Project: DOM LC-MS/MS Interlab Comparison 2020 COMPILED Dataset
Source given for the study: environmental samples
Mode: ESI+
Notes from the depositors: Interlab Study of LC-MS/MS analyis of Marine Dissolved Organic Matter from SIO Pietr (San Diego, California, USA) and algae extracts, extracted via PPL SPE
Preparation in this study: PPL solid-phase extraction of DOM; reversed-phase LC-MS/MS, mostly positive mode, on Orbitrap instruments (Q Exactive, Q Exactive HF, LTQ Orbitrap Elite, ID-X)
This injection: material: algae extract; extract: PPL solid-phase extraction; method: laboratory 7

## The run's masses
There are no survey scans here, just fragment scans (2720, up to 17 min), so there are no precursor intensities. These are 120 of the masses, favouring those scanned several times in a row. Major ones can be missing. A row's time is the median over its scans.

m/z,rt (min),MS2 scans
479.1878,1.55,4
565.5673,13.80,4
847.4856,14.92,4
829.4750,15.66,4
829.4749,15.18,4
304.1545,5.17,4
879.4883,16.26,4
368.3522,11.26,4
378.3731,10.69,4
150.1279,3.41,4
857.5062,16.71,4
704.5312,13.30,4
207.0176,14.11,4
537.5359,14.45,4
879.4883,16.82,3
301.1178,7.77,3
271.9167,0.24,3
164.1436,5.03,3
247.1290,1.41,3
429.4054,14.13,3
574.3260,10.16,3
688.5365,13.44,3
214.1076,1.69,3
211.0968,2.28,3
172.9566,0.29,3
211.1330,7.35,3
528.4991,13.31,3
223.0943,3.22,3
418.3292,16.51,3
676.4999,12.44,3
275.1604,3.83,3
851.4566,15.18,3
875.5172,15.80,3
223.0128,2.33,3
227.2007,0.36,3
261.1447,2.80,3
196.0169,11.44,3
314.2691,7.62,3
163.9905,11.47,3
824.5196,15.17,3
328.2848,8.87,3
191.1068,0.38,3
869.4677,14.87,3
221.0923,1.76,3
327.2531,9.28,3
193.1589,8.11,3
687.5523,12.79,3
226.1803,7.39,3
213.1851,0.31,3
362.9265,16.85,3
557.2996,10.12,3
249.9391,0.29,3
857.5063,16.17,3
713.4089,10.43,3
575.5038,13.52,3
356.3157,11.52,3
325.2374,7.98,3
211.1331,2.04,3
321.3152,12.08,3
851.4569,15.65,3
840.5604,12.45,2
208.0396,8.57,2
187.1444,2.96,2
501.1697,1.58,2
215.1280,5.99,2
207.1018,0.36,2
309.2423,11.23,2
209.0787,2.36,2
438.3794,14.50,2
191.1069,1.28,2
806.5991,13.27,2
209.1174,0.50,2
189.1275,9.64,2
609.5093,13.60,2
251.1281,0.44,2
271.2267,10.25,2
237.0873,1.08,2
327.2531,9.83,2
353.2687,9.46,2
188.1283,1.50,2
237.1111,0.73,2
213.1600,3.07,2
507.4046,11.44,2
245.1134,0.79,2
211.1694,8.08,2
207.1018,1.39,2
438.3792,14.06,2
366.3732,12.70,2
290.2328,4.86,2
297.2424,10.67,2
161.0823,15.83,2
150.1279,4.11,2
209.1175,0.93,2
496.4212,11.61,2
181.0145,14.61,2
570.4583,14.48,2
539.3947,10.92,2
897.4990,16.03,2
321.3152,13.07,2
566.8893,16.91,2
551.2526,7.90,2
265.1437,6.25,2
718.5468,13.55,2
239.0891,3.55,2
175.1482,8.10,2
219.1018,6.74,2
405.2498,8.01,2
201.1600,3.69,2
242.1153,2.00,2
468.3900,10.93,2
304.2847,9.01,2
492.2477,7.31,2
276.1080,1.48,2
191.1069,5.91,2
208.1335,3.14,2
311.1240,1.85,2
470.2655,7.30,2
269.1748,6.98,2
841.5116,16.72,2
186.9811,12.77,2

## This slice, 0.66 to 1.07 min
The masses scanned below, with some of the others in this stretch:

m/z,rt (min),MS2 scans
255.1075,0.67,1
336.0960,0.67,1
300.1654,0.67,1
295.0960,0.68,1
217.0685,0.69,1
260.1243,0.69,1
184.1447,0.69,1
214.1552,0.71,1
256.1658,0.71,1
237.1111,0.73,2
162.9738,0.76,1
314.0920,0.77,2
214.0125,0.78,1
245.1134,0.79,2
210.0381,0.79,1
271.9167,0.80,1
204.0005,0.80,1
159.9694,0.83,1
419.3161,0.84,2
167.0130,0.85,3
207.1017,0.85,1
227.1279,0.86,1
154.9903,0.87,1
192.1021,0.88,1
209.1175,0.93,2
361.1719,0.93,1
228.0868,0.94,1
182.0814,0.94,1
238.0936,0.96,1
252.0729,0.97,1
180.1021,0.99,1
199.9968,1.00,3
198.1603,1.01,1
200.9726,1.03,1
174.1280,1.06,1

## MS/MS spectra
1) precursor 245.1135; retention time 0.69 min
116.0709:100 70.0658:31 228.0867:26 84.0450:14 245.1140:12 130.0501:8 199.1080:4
Tentatively gamma-Glutamylproline, NC(CCC(=O)N1CCCC1C(=O)O)C(=O)O (C10H16N2O5, [M+H]+).
Annotated peaks:
70.0658 C4H8N+ loss of C6H9NO5
84.0450 C4H6NO+ loss of C6H11NO4
116.0709 C5H10NO2+ loss of C5H7NO3
130.0501 C5H8NO3+ loss of C5H9NO2
199.1080 C9H15N2O3+ loss of CH2O2
228.0867 C10H14NO5+ loss of NH3
245.1140 C10H17N2O5+ precursor
Candidates for C10H16N2O5 [M+H]+, with the chance of each:
0.62 gamma-Glutamylproline, NC(CCC(=O)N1CCCC1C(=O)O)C(=O)O
0.04 Glu-Pro, NC(CCC(=O)O)C(=O)N1CCCC1C(=O)O
0.34 not listed

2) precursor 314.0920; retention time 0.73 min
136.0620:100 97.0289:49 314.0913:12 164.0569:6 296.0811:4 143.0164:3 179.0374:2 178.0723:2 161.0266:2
Putatively 5'-Deoxy-5'-(methylsulfinyl)adenosine (C11H15N5O4S, [M+H]+): CS(=O)CC1OC(n2cnc3c(N)ncnc32)C(O)C1O.
Annotated peaks:
97.0289 C5H5O2+
136.0620 C5H6N5+ protonated adenine
143.0164 C6H7O2S+ loss of C5H9N5O2
164.0569 C6H6N5O+ loss of C5H10O3S
178.0723 C7H8N5O+ loss of C4H8O3S
314.0913 C11H16N5O4S+ precursor

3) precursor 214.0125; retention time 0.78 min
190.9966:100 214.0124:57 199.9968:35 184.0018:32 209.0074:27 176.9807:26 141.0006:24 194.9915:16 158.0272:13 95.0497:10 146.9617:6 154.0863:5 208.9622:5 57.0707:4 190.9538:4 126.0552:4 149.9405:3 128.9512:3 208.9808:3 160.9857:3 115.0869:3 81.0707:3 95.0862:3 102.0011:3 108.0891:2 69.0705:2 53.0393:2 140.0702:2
Mass differences fit CH2O to 184.0018.

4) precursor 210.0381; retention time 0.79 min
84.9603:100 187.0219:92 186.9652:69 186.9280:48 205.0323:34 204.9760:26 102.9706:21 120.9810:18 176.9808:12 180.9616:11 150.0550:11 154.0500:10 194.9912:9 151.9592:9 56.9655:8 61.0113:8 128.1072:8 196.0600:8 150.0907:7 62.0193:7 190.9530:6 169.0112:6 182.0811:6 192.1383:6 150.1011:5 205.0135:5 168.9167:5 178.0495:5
Reads as calcium adduct ion (CaC9H14OS+).

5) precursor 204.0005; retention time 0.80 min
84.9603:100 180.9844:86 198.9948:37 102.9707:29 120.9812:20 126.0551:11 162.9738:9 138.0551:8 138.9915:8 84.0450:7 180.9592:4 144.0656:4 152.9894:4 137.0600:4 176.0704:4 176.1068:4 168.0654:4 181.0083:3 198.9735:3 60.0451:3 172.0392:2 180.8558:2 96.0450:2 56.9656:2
Likely inorganic or metal-containing ion.

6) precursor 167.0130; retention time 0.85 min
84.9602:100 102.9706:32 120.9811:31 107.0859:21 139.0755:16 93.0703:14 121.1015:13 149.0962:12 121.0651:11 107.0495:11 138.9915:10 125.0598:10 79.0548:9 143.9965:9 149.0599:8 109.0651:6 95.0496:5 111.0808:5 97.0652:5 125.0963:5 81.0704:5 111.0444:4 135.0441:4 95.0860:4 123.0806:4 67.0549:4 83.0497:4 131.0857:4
Likely inorganic or metal-containing ion. This scan alone may not settle the call.

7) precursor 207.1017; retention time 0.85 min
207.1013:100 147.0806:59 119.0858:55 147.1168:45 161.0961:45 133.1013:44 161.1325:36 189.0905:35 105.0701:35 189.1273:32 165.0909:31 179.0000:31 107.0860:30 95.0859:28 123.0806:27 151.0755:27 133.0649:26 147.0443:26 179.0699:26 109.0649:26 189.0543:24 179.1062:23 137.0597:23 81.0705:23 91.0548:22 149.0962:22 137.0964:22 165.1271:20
Composition C12H15O3+; not identified further.
Annotated peaks:
81.0705 C6H9+ loss of C6H6O3
91.0548 C7H7+ loss of C5H8O3
95.0859 C7H11+ loss of C5H4O3
105.0701 C8H9+ loss of C4H6O3
107.0860 C8H11+ loss of C4H4O3
109.0649 C7H9O+ loss of C5H6O2
119.0858 C9H11+ loss of C3H4O3
123.0806 C8H11O+ loss of C4H4O2
133.0649 C9H9O+ loss of C3H6O2
133.1013 C10H13+ loss of C2H2O3
137.0597 C8H9O2+ loss of C4H6O
137.0964 C9H13O+ loss of C3H2O2
147.0443 C9H7O2+ loss of C3H8O
147.0806 C10H11O+ loss of C2H4O2
149.0962 C10H13O+ loss of C2H2O2
151.0755 C9H11O2+ loss of C3H4O
161.0961 C11H13O+ loss of CH2O2
165.0909 C10H13O2+ loss of C2H2O
179.0699 C10H11O3+ loss of C2H4
179.1062 C11H15O2+ loss of CO
207.1013 C12H15O3+ precursor

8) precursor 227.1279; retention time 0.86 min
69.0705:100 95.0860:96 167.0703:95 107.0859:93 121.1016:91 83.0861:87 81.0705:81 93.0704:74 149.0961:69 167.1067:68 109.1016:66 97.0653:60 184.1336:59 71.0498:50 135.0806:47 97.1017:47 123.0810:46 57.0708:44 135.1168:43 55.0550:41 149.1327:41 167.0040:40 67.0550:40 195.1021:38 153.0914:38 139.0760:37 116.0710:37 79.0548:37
C12H19O4+; most likely C12H18O4 as [M+H]+. No structure assigned.
Annotated peaks:
55.0550 C4H7+ loss of C8H12O4
57.0708 C4H9+ loss of C8H10O4
67.0550 C5H7+ loss of C7H12O4
69.0705 C5H9+ loss of C7H10O4
71.0498 C4H7O+ loss of C8H12O3
79.0548 C6H7+ loss of C6H12O4
81.0705 C6H9+ loss of C6H10O4
83.0861 C6H11+ loss of C6H8O4
93.0704 C7H9+ loss of C5H10O4
95.0860 C7H11+ loss of C5H8O4
97.0653 C6H9O+ loss of C6H10O3
97.1017 C7H13+ loss of C5H6O4
107.0859 C8H11+ loss of C4H8O4
109.1016 C8H13+ loss of C4H6O4
121.1016 C9H13+ loss of C3H6O4
123.0810 C8H11O+ loss of C4H8O3
135.0806 C9H11O+ loss of C3H8O3
135.1168 C10H15+ loss of C2H4O4
139.0760 C8H11O2+ loss of C4H8O2
149.0961 C10H13O+ loss of C2H6O3
149.1327 C11H17+ loss of CH2O4
153.0914 C9H13O2+ loss of C3H6O2
167.0703 C9H11O3+ loss of C3H8O
167.1067 C10H15O2+ loss of C2H4O2
195.1021 C11H15O3+ loss of CH4O

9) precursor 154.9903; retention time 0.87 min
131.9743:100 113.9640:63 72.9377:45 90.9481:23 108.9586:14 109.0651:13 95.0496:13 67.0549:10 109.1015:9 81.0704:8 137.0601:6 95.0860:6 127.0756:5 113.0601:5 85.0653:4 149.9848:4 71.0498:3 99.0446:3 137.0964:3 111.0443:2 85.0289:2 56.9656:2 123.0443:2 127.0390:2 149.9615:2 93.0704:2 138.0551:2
Likely inorganic or metal-containing ion.

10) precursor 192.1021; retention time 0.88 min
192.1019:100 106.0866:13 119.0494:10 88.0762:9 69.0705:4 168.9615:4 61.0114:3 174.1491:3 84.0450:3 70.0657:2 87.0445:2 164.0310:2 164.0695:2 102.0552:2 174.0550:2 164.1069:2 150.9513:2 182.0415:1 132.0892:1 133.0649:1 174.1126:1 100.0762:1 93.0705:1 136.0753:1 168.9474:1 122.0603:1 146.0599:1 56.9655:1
Ion formula probably C11H14NO2+.
Annotated peaks:
69.0705 C5H9+ loss of C6H5NO2
70.0657 C4H8N+ loss of C7H6O2
84.0450 C4H6NO+ loss of C7H8O
87.0445 C4H7O2+ loss of C7H7N
88.0762 C4H10NO+ loss of C7H4O
93.0705 C7H9+ loss of C4H5NO2
100.0762 C5H10NO+ loss of C6H4O
102.0552 C4H8NO2+ loss of C7H6
119.0494 C8H7O+ loss of C3H7NO
122.0603 C7H8NO+ loss of C4H6O
133.0649 C9H9O+ loss of C2H5NO
136.0753 C8H10NO+ loss of C3H4O
146.0599 C9H8NO+ loss of C2H6O
164.1069 C10H14NO+ loss of CO
192.1019 C11H14NO2+ precursor

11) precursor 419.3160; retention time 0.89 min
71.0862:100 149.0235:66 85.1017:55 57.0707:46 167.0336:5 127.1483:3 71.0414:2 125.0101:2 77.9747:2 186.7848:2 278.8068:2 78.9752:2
C26H43O4+; most likely C26H42O4 as [M+H]+. No structure assigned. Likely class: Benzene and substituted derivatives.
Annotated peaks:
57.0707 C4H9+
71.0862 C5H11+
85.1017 C6H13+
149.0235 C8H5O3+
167.0336 C8H7O4+

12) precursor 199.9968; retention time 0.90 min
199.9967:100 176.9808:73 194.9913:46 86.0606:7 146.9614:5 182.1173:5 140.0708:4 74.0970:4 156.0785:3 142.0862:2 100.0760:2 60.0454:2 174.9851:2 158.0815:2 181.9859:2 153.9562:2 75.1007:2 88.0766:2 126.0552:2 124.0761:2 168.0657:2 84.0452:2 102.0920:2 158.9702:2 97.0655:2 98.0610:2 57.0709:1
Reads as iron adduct ion (FeC2H9N4O2Na+).

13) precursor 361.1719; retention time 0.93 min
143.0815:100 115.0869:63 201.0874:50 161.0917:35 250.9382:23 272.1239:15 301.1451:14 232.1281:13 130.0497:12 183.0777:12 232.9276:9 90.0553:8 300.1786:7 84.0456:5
C14H25N4O7+; most likely C14H24N4O7 as [M+H]+. No structure assigned.
Annotated peaks:
84.0456 C4H6NO+
90.0553 C3H8NO2+
115.0869 C5H11N2O+
130.0497 C5H8NO3+
143.0815 C6H11N2O2+
161.0917 C6H13N2O3+
183.0777 C8H11N2O3+ loss of C6H14N2O4
201.0874 C8H13N2O4+ loss of C6H12N2O3
Candidates for C14H24N4O7 [M+H]+, with the chance of each:
0.15 CC(NC(=O)C(C)NC(=O)C(C)NC(=O)CCC(N)C(=O)O)C(=O)O (in silico)
0.85 not listed

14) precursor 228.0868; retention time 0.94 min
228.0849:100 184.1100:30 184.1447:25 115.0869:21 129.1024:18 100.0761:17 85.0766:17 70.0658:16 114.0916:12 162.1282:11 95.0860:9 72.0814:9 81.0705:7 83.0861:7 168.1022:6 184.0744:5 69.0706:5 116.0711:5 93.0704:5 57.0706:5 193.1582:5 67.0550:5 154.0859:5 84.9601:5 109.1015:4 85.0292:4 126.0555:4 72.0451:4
Ion formula probably C10H14NO5+. This ion alone may not settle the call.
Annotated peaks:
57.0706 C4H9+ loss of C6H5NO5
67.0550 C5H7+ loss of C5H7NO5
69.0706 C5H9+ loss of C5H5NO5
70.0658 C4H8N+ loss of C6H6O5
72.0451 C3H6NO+ loss of C7H8O4
72.0814 C4H10N+ loss of C6H4O5
81.0705 C6H9+ loss of C4H5NO5
83.0861 C6H11+ loss of C4H3NO5
85.0292 C4H5O2+ loss of C6H9NO3
93.0704 C7H9+ loss of C3H5NO5
95.0860 C7H11+ loss of C3H3NO5
100.0761 C5H10NO+ loss of C5H4O4
109.1015 C8H13+ loss of C2HNO5
114.0916 C6H12NO+ loss of C4H2O4
116.0711 C5H10NO2+ loss of C5H4O3
126.0555 C6H8NO2+ loss of C4H6O3
154.0859 C8H12NO2+ loss of C2H2O3
228.0849 C10H14NO5+ precursor

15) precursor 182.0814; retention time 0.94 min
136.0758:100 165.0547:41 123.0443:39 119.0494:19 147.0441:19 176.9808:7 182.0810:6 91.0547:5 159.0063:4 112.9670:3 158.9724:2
Putatively Tyrosine (C9H11NO3, [M+H]+): NC(Cc1ccc(O)cc1)C(=O)O.
Annotated peaks:
91.0547 C7H7+ loss of C2H5NO3
119.0494 C8H7O+ loss of CH5NO2
123.0443 C7H7O2+ loss of C2H5NO
136.0758 C8H10NO+ loss of CH2O2
147.0441 C9H7O2+ loss of H2O + NH3
165.0547 C9H9O3+ loss of NH3
182.0810 C9H12NO3+ precursor

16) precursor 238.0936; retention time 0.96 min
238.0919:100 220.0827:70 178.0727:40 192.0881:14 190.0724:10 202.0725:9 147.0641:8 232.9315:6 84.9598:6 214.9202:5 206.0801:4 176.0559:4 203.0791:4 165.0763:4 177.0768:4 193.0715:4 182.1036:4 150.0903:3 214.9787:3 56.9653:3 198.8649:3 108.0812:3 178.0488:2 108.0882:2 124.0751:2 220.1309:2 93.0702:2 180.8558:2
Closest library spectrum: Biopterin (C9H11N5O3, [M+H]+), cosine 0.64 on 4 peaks; too weak to name it. Mass differences fit H2O to 220.0827, 2 H2O to 202.0725, CH2O2 to 192.0881, C2H4O2 to 178.0727. Small ions: 165.0763 C6H13O5+.

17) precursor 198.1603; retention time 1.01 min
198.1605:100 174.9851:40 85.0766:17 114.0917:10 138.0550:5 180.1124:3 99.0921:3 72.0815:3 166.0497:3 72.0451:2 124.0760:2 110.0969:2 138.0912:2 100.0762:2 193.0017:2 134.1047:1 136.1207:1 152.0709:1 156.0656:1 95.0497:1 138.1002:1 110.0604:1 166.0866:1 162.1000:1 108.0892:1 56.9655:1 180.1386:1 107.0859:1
Composition C10H20N3O+; not identified further. This scan alone may not settle the call.

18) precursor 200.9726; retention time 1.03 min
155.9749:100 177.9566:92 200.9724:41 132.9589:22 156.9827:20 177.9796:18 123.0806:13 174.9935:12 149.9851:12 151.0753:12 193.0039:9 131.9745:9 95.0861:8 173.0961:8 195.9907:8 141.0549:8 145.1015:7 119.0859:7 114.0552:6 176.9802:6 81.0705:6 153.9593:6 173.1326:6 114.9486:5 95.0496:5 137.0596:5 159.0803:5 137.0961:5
Likely inorganic or metal-containing ion.

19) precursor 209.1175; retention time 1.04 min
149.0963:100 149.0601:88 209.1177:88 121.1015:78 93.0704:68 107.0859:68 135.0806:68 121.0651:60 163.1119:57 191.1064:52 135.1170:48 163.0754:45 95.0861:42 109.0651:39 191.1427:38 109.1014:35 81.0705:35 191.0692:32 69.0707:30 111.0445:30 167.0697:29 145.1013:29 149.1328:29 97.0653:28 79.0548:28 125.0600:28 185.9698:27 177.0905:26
Composition C12H17O3+; not identified further.
Annotated peaks:
69.0707 C5H9+ loss of C7H8O3
79.0548 C6H7+ loss of C6H10O3
81.0705 C6H9+ loss of C6H8O3
93.0704 C7H9+ loss of C5H8O3
95.0861 C7H11+ loss of C5H6O3
97.0653 C6H9O+ loss of C6H8O2
107.0859 C8H11+ loss of C4H6O3
109.0651 C7H9O+ loss of C5H8O2
109.1014 C8H13+ loss of C4H4O3
111.0445 C6H7O2+ loss of C6H10O
121.0651 C8H9O+ loss of C4H8O2
121.1015 C9H13+ loss of C3H4O3
125.0600 C7H9O2+ loss of C5H8O
135.0806 C9H11O+ loss of C3H6O2
135.1170 C10H15+ loss of C2H2O3
145.1013 C11H13+ loss of CH2O2 + H2O
149.0601 C9H9O2+ loss of C3H8O
149.0963 C10H13O+ loss of C2H4O2
163.0754 C10H11O2+ loss of C2H6O
163.1119 C11H15O+ loss of CH2O2
191.1064 C12H15O2+ loss of H2O
209.1177 C12H17O3+ precursor

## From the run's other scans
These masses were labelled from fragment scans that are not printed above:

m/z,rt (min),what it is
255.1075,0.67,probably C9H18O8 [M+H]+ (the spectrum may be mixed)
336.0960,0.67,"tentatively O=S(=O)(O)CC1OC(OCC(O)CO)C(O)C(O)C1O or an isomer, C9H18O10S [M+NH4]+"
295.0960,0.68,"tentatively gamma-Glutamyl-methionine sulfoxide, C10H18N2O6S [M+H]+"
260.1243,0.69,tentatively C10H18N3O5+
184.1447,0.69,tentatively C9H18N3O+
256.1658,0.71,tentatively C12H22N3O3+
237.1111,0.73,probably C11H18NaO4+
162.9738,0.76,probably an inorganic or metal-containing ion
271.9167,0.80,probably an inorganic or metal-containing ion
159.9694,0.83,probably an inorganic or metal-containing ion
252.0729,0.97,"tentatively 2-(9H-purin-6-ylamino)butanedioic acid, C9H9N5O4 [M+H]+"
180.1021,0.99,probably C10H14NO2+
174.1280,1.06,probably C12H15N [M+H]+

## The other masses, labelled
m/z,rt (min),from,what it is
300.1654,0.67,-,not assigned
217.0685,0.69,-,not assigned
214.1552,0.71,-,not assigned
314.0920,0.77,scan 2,"putatively 5'-Deoxy-5'-(methylsulfinyl)adenosine, C11H15N5O4S [M+H]+"
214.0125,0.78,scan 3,not assigned
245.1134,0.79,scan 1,"tentatively gamma-Glutamylproline, C10H16N2O5 [M+H]+"
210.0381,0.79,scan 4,probably a calcium adduct ion
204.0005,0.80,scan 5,probably an inorganic or metal-containing ion
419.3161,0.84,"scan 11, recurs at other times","probably C26H42O4 [M+H]+ (perhaps background, or a peak's tail)"
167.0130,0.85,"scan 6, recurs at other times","probably an inorganic or metal-containing ion (perhaps background, or a peak's tail)"
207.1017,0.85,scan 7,C12H15O3+
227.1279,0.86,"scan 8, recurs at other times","probably C12H18O4 [M+H]+ (perhaps background, or a peak's tail)"
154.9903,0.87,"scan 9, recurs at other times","probably an inorganic or metal-containing ion (perhaps background, or a peak's tail)"
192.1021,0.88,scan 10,tentatively C11H14NO2+
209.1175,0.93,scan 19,C12H17O3+
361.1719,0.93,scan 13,probably C14H24N4O7 [M+H]+
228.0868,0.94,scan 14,tentatively C10H14NO5+
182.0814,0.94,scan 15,"putatively Tyrosine, C9H11NO3 [M+H]+"
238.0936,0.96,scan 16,not assigned
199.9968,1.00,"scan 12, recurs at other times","probably an iron adduct ion (perhaps background, or a peak's tail)"
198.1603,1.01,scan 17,probably C10H20N3O+
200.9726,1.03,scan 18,probably an inorganic or metal-containing ion